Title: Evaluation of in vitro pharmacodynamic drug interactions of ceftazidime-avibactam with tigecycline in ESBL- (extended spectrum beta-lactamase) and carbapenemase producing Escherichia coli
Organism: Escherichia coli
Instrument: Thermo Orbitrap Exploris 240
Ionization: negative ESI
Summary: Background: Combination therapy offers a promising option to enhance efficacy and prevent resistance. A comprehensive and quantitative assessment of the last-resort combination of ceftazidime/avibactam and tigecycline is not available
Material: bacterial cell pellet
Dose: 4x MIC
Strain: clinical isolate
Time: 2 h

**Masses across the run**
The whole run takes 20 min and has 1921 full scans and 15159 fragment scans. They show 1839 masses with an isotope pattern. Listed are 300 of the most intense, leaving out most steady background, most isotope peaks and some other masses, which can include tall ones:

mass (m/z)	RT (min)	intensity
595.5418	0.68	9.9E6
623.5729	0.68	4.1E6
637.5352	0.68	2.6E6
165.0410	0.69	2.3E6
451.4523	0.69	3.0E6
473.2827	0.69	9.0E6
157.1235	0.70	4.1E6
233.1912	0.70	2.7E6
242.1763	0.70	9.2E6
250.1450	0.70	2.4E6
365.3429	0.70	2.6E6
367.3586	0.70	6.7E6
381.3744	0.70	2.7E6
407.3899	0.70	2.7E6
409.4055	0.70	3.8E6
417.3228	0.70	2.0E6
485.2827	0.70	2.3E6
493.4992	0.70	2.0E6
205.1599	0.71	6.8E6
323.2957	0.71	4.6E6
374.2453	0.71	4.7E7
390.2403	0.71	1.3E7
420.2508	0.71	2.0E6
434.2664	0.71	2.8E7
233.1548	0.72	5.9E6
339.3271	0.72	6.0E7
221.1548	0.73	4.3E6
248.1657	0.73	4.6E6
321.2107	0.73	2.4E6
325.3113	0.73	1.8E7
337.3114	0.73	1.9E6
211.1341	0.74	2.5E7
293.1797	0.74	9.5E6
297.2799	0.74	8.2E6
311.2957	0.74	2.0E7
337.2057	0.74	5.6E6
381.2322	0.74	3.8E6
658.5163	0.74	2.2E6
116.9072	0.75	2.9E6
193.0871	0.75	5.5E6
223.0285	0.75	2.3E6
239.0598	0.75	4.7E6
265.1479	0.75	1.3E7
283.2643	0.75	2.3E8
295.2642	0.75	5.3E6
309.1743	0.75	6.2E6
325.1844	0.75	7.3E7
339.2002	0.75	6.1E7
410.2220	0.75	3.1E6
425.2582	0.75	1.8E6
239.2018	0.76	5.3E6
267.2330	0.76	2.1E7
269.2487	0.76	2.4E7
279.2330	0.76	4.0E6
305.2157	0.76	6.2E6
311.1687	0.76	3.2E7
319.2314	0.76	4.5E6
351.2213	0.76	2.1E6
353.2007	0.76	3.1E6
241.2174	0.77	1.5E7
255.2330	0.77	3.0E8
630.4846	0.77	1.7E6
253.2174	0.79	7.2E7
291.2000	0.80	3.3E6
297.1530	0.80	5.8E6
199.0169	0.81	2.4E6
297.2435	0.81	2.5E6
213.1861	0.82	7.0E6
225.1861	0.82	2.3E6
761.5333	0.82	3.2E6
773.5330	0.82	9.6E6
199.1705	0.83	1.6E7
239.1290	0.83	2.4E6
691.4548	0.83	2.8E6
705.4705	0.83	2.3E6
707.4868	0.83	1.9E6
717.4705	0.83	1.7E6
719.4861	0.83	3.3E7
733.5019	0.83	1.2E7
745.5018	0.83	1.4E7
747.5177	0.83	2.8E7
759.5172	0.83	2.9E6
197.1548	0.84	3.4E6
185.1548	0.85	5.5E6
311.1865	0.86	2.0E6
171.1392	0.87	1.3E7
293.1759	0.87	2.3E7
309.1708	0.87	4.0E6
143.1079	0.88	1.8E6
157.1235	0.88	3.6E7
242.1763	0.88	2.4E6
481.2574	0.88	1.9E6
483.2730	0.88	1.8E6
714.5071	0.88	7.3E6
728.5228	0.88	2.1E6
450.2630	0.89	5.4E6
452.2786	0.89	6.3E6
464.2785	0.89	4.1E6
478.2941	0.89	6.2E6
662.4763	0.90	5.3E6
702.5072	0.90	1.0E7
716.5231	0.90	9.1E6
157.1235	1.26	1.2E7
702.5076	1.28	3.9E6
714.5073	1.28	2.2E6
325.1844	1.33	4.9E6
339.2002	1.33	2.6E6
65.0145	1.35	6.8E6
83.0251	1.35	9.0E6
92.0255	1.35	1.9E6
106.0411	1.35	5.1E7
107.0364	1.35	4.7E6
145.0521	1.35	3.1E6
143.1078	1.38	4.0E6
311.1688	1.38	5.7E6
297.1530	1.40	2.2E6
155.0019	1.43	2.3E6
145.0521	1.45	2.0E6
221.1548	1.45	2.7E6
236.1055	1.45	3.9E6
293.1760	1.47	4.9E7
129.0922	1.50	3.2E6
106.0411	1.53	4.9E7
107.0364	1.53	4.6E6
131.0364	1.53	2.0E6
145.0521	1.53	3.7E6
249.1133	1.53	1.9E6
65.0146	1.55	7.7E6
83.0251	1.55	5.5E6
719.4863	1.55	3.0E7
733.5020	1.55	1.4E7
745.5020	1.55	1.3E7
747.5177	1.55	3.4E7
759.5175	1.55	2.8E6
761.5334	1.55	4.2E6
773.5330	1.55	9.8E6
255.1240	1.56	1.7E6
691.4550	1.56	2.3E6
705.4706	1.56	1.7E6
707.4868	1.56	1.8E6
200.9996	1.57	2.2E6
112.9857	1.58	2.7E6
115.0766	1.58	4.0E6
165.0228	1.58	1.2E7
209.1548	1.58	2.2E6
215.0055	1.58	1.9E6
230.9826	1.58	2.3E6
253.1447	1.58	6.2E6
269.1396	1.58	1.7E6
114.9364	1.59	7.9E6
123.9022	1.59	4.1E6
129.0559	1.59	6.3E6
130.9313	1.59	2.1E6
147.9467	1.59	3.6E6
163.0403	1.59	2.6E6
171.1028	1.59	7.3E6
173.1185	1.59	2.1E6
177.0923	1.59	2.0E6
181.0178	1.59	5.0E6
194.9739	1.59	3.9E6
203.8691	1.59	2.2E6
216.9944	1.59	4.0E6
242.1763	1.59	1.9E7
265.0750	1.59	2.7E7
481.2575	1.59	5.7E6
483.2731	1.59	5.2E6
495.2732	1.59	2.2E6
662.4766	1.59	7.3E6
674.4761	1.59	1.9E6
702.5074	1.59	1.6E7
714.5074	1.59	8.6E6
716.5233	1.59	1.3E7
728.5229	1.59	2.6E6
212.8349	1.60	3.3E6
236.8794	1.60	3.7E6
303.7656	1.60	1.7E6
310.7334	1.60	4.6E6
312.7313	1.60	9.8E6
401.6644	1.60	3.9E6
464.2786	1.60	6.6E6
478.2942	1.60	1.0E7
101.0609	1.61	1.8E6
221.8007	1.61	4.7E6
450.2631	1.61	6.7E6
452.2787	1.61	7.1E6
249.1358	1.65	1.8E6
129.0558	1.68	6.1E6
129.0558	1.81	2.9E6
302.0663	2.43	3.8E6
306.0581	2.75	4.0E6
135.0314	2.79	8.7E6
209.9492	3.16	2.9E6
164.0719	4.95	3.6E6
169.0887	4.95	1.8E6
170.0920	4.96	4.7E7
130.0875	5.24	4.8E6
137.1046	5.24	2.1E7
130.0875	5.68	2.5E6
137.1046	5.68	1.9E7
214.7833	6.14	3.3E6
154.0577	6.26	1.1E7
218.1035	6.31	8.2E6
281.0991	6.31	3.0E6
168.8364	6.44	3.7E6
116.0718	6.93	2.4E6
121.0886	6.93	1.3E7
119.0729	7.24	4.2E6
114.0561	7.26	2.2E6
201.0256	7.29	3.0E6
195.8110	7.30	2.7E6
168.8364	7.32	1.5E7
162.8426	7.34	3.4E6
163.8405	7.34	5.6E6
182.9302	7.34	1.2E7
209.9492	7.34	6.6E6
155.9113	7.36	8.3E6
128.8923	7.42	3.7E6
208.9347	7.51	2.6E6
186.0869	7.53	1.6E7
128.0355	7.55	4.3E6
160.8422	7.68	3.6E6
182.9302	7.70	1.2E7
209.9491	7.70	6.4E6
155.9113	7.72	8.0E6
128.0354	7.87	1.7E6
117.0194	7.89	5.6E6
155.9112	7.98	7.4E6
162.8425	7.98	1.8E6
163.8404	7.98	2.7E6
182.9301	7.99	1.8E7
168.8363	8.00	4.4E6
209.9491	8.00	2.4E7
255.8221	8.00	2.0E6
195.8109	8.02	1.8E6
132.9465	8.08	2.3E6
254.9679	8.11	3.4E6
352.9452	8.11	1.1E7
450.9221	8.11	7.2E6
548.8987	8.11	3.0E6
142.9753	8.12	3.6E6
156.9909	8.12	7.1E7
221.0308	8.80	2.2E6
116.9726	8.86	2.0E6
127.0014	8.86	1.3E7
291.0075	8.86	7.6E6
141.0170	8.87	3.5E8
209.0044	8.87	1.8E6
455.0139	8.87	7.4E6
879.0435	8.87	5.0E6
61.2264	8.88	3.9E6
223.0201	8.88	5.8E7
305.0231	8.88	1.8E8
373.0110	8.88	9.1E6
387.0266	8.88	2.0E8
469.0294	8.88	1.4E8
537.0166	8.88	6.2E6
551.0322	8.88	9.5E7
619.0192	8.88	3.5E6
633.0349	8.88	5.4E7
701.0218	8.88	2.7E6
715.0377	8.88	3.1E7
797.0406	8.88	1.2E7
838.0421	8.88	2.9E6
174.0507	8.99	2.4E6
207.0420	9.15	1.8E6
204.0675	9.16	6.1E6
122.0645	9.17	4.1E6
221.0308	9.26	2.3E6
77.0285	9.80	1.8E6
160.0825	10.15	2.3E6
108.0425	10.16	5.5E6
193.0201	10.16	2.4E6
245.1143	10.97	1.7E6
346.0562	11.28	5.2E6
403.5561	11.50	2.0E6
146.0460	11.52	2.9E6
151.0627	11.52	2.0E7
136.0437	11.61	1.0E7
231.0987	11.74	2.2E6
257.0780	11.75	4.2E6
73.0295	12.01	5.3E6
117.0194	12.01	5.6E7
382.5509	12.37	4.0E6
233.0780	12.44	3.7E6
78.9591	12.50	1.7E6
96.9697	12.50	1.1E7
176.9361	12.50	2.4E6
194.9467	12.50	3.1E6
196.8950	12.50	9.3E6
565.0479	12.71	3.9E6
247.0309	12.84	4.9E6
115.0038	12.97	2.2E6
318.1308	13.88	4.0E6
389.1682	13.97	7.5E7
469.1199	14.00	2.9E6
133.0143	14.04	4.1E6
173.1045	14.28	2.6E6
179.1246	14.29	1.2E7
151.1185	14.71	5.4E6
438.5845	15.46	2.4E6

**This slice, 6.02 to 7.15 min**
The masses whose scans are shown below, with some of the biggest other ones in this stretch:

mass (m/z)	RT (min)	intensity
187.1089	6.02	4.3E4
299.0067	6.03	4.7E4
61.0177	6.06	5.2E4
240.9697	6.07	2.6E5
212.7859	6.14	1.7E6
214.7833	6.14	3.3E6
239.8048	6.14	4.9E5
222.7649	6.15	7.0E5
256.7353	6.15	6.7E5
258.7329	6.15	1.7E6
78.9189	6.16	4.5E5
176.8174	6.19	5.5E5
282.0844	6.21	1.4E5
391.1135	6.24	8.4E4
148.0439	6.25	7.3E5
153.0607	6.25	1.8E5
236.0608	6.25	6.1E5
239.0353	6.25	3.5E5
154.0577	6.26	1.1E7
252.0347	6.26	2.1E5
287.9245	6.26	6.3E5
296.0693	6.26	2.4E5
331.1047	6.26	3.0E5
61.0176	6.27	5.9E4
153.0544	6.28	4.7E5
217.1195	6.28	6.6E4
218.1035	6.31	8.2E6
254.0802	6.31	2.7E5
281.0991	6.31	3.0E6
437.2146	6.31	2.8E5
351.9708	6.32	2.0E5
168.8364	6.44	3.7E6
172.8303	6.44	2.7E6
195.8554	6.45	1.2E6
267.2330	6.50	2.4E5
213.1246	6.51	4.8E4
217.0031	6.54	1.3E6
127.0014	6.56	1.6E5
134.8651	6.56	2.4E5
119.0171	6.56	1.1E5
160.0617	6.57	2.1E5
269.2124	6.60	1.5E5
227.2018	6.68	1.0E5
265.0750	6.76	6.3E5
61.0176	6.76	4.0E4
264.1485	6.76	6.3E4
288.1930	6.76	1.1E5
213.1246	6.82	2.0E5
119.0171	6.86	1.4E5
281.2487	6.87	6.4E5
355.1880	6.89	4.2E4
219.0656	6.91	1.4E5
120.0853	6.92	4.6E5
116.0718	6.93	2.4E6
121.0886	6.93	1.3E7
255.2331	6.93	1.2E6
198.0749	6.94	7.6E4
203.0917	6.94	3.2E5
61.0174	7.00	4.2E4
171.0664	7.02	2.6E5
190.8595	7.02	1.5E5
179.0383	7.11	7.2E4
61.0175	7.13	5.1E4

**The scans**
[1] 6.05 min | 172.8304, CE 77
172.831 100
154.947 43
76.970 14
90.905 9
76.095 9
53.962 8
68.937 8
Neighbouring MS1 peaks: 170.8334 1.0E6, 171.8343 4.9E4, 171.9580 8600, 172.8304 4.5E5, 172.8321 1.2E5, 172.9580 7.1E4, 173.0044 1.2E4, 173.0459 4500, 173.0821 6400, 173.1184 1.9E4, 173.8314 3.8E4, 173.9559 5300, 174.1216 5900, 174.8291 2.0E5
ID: Reads as inorganic or metal-containing ion. Estimated probability 0.80.

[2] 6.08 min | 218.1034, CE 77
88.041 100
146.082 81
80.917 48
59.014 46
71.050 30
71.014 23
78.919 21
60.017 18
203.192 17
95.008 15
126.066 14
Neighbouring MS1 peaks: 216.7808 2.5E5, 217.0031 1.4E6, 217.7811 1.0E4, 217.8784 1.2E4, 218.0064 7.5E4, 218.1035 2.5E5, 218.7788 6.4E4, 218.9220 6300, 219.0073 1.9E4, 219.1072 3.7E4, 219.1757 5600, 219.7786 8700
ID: Fragments: 146.082 C6H12NO3-, 88.041 C3H6NO2-, 71.050 C4H7O-, 59.014 C2H3O2-. [M-H]- of C9H17NO5, probably pantothenic acid, CC(C)(CO)C(O)C(=O)NCCC(=O)O. Estimated probability 0.75. Class: Organooxygen compounds.
Structure candidates for C9H17NO5 [M-H]-, most likely first: 75% pantothenic acid, CC(C)(CO)C(O)C(=O)NCCC(=O)O; 6% CC(C)(CO)C(O)C(=O)OCCC(N)=O; 19% something else

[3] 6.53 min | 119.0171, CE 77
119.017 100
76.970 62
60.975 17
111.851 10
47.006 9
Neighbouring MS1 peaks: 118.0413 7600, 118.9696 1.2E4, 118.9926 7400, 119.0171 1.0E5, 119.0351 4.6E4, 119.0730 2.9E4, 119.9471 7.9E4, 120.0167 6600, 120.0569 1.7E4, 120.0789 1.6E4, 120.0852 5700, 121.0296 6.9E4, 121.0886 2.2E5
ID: Neutral losses: C3H6 to 76.970. Assigned product ions: 76.970 CHO2S-, 60.975 CHOS-. Ion C4H7O2S-, likely [M-H]- of C4H8O2S; structure open. Estimated probability 0.73. The spectrum may be mixed.
Structure candidates for C4H8O2S [M-H]-, most likely first: 14% Allyl methyl sulfone, C=CCS(C)(=O)=O; 86% something else

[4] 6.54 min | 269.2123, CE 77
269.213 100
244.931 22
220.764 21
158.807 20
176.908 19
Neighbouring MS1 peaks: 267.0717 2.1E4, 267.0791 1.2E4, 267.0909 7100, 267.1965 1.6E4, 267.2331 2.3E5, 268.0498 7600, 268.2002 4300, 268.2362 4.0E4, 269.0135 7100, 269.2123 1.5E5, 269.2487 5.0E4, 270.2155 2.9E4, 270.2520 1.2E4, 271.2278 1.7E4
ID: Tentative composition C16H29O3-. A better scan would help confirm this.

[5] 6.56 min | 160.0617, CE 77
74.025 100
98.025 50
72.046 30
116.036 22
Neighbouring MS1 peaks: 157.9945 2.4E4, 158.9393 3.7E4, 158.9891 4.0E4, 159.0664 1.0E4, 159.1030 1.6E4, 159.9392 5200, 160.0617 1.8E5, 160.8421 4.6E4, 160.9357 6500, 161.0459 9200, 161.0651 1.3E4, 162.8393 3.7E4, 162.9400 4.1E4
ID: Assigned product ions: 116.036 C4H6NO3-, 98.025 C4H4NO2-, 74.025 C2H4NO2-, 72.046 C3H6NO-. The ion is C6H10NO4-. Estimated probability 1.00. Class: Carboxylic acids and derivatives.

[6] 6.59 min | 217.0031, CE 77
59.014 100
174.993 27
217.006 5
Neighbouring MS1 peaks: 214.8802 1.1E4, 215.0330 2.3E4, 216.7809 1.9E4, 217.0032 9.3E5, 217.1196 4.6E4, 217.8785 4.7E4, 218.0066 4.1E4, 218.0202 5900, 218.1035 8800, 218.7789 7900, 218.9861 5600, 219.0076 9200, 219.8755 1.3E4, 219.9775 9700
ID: Neutral losses: C2H2O to 174.993. Ion C4H9O8S-, likely [M+HCOO]- of C3H8O6S; structure open. This ion alone may not settle the call. Estimated probability 0.71.

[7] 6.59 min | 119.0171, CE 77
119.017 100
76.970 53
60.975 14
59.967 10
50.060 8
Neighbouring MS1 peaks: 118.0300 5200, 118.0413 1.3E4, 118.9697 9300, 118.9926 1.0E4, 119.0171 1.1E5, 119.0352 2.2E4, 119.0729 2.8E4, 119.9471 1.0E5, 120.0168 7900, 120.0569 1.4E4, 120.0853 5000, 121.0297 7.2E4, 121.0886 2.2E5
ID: Neutral losses: C3H6 to 76.970. Assigned ions: 76.970 CHO2S-, 60.975 CHOS-. Tentative composition C4H7O2S-. Estimated probability 0.51. Class: Sulfonyls.

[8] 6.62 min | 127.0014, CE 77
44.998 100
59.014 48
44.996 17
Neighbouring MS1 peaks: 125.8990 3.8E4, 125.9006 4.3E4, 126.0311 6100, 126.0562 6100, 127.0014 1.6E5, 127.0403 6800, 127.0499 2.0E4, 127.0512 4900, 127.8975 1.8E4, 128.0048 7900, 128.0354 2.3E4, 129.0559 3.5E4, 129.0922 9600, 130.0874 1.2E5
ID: Reads as salt cluster ion (C3H4O4Na-). Estimated probability 0.97.

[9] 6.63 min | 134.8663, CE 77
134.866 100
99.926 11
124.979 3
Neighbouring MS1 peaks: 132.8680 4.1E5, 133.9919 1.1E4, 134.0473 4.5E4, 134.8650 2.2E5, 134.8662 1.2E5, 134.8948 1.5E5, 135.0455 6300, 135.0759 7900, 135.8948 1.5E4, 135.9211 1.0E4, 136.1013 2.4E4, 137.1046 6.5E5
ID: Reads as inorganic or metal-containing ion. A better scan would help confirm this. Estimated probability 0.78. The spectrum may be mixed.

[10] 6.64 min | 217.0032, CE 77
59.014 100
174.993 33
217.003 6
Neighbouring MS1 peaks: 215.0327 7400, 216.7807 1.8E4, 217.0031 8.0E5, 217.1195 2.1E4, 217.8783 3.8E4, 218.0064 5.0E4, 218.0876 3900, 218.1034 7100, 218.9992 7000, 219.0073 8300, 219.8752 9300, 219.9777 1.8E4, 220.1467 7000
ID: Neutral losses: C2H2O to 174.993. Ion C4H9O8S-, likely [M+HCOO]- of C3H8O6S; structure open. This ion alone may not settle the call. Estimated probability 0.71.

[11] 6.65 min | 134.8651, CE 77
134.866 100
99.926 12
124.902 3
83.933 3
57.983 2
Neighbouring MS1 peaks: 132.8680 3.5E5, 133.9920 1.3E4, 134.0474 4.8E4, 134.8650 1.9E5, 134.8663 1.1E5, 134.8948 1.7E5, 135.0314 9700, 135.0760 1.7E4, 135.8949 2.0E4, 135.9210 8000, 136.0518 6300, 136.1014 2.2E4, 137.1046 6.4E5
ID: Reads as inorganic or metal-containing ion. Estimated probability 0.65. The spectrum may be mixed.

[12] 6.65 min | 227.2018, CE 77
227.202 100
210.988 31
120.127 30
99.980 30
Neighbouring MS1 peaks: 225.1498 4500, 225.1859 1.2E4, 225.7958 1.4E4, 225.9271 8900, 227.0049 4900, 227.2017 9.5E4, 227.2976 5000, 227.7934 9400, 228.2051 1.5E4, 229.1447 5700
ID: The ion is C14H27O2-.

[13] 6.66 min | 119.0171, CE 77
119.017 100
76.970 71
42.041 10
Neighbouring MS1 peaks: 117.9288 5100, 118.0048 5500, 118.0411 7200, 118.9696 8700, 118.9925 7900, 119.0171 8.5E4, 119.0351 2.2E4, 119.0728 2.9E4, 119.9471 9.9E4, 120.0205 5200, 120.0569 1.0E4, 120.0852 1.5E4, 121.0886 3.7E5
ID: Neutral losses: C3H6 to 76.970. The ion is C4H7O2S-. A better scan would help confirm this. Estimated probability 0.96.

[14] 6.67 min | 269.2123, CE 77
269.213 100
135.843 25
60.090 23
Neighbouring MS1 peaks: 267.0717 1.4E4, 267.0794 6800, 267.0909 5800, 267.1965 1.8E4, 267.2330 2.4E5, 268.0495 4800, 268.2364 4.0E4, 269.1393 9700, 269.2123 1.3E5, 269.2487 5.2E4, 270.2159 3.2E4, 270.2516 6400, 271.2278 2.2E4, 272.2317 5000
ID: Tentative composition C16H29O3-. A better scan would help confirm this.

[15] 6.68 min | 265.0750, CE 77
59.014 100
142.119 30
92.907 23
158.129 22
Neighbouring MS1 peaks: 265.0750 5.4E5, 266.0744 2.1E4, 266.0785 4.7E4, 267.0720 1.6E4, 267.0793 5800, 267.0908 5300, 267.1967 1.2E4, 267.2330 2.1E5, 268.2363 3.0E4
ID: Ion C10H17O6S-, likely [M-H]- of C10H18O6S; structure open. A better scan would help confirm this. Estimated probability 0.73.

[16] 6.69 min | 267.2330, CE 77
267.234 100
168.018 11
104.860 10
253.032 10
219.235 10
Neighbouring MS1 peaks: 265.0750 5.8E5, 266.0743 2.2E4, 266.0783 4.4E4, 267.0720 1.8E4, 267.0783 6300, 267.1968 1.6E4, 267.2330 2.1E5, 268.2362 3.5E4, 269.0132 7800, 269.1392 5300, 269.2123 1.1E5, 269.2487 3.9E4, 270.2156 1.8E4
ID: Tentative composition C17H31O2-.

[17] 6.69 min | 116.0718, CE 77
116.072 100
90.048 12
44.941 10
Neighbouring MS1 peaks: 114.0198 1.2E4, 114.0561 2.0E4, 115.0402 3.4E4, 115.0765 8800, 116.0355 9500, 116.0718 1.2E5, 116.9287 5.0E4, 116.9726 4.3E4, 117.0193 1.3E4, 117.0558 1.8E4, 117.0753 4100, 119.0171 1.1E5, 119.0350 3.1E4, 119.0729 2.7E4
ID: Tentative composition C5H10NO2-. A better scan would help confirm this.

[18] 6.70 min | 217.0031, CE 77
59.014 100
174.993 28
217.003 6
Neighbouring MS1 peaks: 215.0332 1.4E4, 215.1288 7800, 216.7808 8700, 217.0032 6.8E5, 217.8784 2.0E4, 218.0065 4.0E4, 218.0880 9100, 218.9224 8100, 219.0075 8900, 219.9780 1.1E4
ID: Neutral losses: C2H2O to 174.993. Tentative composition C4H9O8S-. This ion alone may not settle the call. Estimated probability 0.69.

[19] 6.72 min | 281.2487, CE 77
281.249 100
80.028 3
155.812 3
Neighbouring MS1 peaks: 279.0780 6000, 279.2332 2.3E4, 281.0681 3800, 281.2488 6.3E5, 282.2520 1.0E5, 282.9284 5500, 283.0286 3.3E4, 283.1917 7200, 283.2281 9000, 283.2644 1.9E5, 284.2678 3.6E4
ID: The ion is C18H33O2-. A better scan would help confirm this.

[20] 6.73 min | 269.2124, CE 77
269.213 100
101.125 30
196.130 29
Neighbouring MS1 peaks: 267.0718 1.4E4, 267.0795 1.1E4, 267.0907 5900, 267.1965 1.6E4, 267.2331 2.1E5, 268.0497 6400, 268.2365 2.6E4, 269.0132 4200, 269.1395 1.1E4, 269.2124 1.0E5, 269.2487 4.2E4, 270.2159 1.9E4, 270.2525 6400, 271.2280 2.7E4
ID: Tentative composition C16H29O3-. A better scan would help confirm this.

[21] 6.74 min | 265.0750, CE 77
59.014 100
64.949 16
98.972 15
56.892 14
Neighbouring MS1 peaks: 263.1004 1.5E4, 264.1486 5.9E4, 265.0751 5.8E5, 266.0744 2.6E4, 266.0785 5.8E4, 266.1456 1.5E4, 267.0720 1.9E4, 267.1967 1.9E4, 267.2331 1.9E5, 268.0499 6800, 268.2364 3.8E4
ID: Tentative composition C10H17O6S-. Estimated probability 0.71.

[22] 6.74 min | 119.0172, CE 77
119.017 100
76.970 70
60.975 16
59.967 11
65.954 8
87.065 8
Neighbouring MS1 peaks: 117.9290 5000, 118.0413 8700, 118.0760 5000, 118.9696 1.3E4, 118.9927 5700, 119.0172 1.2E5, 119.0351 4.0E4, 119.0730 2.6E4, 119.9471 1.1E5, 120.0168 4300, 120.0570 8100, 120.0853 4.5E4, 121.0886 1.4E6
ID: Neutral losses: C3H6 to 76.970. Fragments: 76.970 CHO2S-, 60.975 CHOS-. Tentative composition C4H7O2S-. Estimated probability 0.51. Class: Sulfonyls.

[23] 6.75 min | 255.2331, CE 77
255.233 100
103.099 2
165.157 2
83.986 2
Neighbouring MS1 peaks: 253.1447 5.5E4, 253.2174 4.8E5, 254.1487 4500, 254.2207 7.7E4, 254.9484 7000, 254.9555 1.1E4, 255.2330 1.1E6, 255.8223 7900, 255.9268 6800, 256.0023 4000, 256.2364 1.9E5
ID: The ion is C16H31O2-.

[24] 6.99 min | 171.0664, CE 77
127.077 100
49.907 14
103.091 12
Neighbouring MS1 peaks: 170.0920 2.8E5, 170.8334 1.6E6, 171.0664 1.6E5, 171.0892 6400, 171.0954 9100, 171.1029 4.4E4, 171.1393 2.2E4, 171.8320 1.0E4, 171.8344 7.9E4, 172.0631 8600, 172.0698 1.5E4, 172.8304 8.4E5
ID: Ion C8H11O4-, likely [M-H]- of C8H12O4; structure open. Estimated probability 0.94.
Structure candidates for C8H12O4 [M-H]-, most likely first: 30% 1,4-Cyclohexanedicarboxylic acid, O=C(O)C1CCC(C(=O)O)CC1; 70% something else

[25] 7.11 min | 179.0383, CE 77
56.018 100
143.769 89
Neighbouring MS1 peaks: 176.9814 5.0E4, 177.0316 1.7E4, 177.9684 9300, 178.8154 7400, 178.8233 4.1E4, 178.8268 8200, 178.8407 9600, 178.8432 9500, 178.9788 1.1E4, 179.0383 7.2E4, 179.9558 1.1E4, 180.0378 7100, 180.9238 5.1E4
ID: Tentative composition C6H11O4S-. This ion alone may not settle the call. Much of the strong signal is not assigned to this ion. The spectrum may be mixed.

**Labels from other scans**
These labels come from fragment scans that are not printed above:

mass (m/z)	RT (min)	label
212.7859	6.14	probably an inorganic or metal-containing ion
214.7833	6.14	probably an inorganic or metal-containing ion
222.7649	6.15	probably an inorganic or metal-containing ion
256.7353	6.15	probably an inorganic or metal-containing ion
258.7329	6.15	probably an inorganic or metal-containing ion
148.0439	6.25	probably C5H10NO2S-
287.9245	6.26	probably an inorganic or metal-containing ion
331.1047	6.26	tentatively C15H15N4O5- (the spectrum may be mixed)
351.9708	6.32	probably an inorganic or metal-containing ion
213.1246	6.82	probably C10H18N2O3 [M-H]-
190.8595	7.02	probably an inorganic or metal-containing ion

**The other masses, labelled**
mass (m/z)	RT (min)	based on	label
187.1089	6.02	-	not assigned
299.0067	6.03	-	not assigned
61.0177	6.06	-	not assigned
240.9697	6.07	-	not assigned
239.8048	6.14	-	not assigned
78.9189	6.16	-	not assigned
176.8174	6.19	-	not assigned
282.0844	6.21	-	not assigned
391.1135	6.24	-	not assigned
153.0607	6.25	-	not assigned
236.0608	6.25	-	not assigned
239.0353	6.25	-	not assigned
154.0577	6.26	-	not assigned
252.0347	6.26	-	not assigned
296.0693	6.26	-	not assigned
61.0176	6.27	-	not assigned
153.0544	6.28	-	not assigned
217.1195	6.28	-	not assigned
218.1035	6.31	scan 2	likely pantothenic acid, C9H17NO5 [M-H]-
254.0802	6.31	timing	probably [M+Cl]- of the molecule that gives 218.1035 (likely pantothenic acid)
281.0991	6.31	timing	probably [M+NO3]- of the molecule that gives 218.1035 (likely pantothenic acid)
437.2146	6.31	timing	probably [2M-H]- of the molecule that gives 218.1035 (likely pantothenic acid)
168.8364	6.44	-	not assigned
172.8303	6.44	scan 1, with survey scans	probably an isotope peak of 170.8334
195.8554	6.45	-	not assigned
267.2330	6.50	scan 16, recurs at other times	tentatively C17H31O2- (perhaps background, or a peak's tail)
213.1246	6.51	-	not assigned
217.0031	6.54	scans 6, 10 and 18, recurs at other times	probably C3H8O6S [M+HCOO]- (perhaps background, or a peak's tail)
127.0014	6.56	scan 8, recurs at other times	probably a salt cluster ion (perhaps background, or a peak's tail)
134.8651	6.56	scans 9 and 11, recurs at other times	probably an inorganic or metal-containing ion (perhaps background, or a peak's tail)
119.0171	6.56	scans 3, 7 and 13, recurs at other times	probably C4H8O2S [M-H]- (the spectrum may be mixed) (perhaps background, or a peak's tail)
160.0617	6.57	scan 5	C6H10NO4-
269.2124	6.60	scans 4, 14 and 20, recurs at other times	tentatively C16H29O3- (perhaps background, or a peak's tail)
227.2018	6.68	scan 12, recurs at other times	probably C14H27O2- (perhaps background, or a peak's tail)
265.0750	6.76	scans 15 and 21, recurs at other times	probably C10H18O6S [M-H]- (perhaps background, or a peak's tail)
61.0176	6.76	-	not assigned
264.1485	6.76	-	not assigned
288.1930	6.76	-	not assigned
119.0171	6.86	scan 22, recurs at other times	tentatively C4H7O2S- (perhaps background, or a peak's tail)
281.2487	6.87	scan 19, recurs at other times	probably C18H33O2- (perhaps background, or a peak's tail)
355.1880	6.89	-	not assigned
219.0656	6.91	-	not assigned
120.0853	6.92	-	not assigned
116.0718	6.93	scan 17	tentatively C5H10NO2-
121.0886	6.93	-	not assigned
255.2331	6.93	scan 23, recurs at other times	probably C16H31O2- (perhaps background, or a peak's tail)
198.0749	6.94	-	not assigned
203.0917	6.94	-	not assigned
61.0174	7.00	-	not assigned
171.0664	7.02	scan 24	probably C8H12O4 [M-H]-
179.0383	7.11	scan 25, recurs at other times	tentatively C6H11O4S- (the spectrum may be mixed) (perhaps background, or a peak's tail)
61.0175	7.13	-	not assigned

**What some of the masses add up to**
- At 6.31 min, 4 masses probably come from one molecule, likely pantothenic acid (C9H17NO5): 218.1035 [M-H]-, 254.0802 [M+Cl]-, 281.0991 [M+NO3]- and 437.2146 [2M-H]-.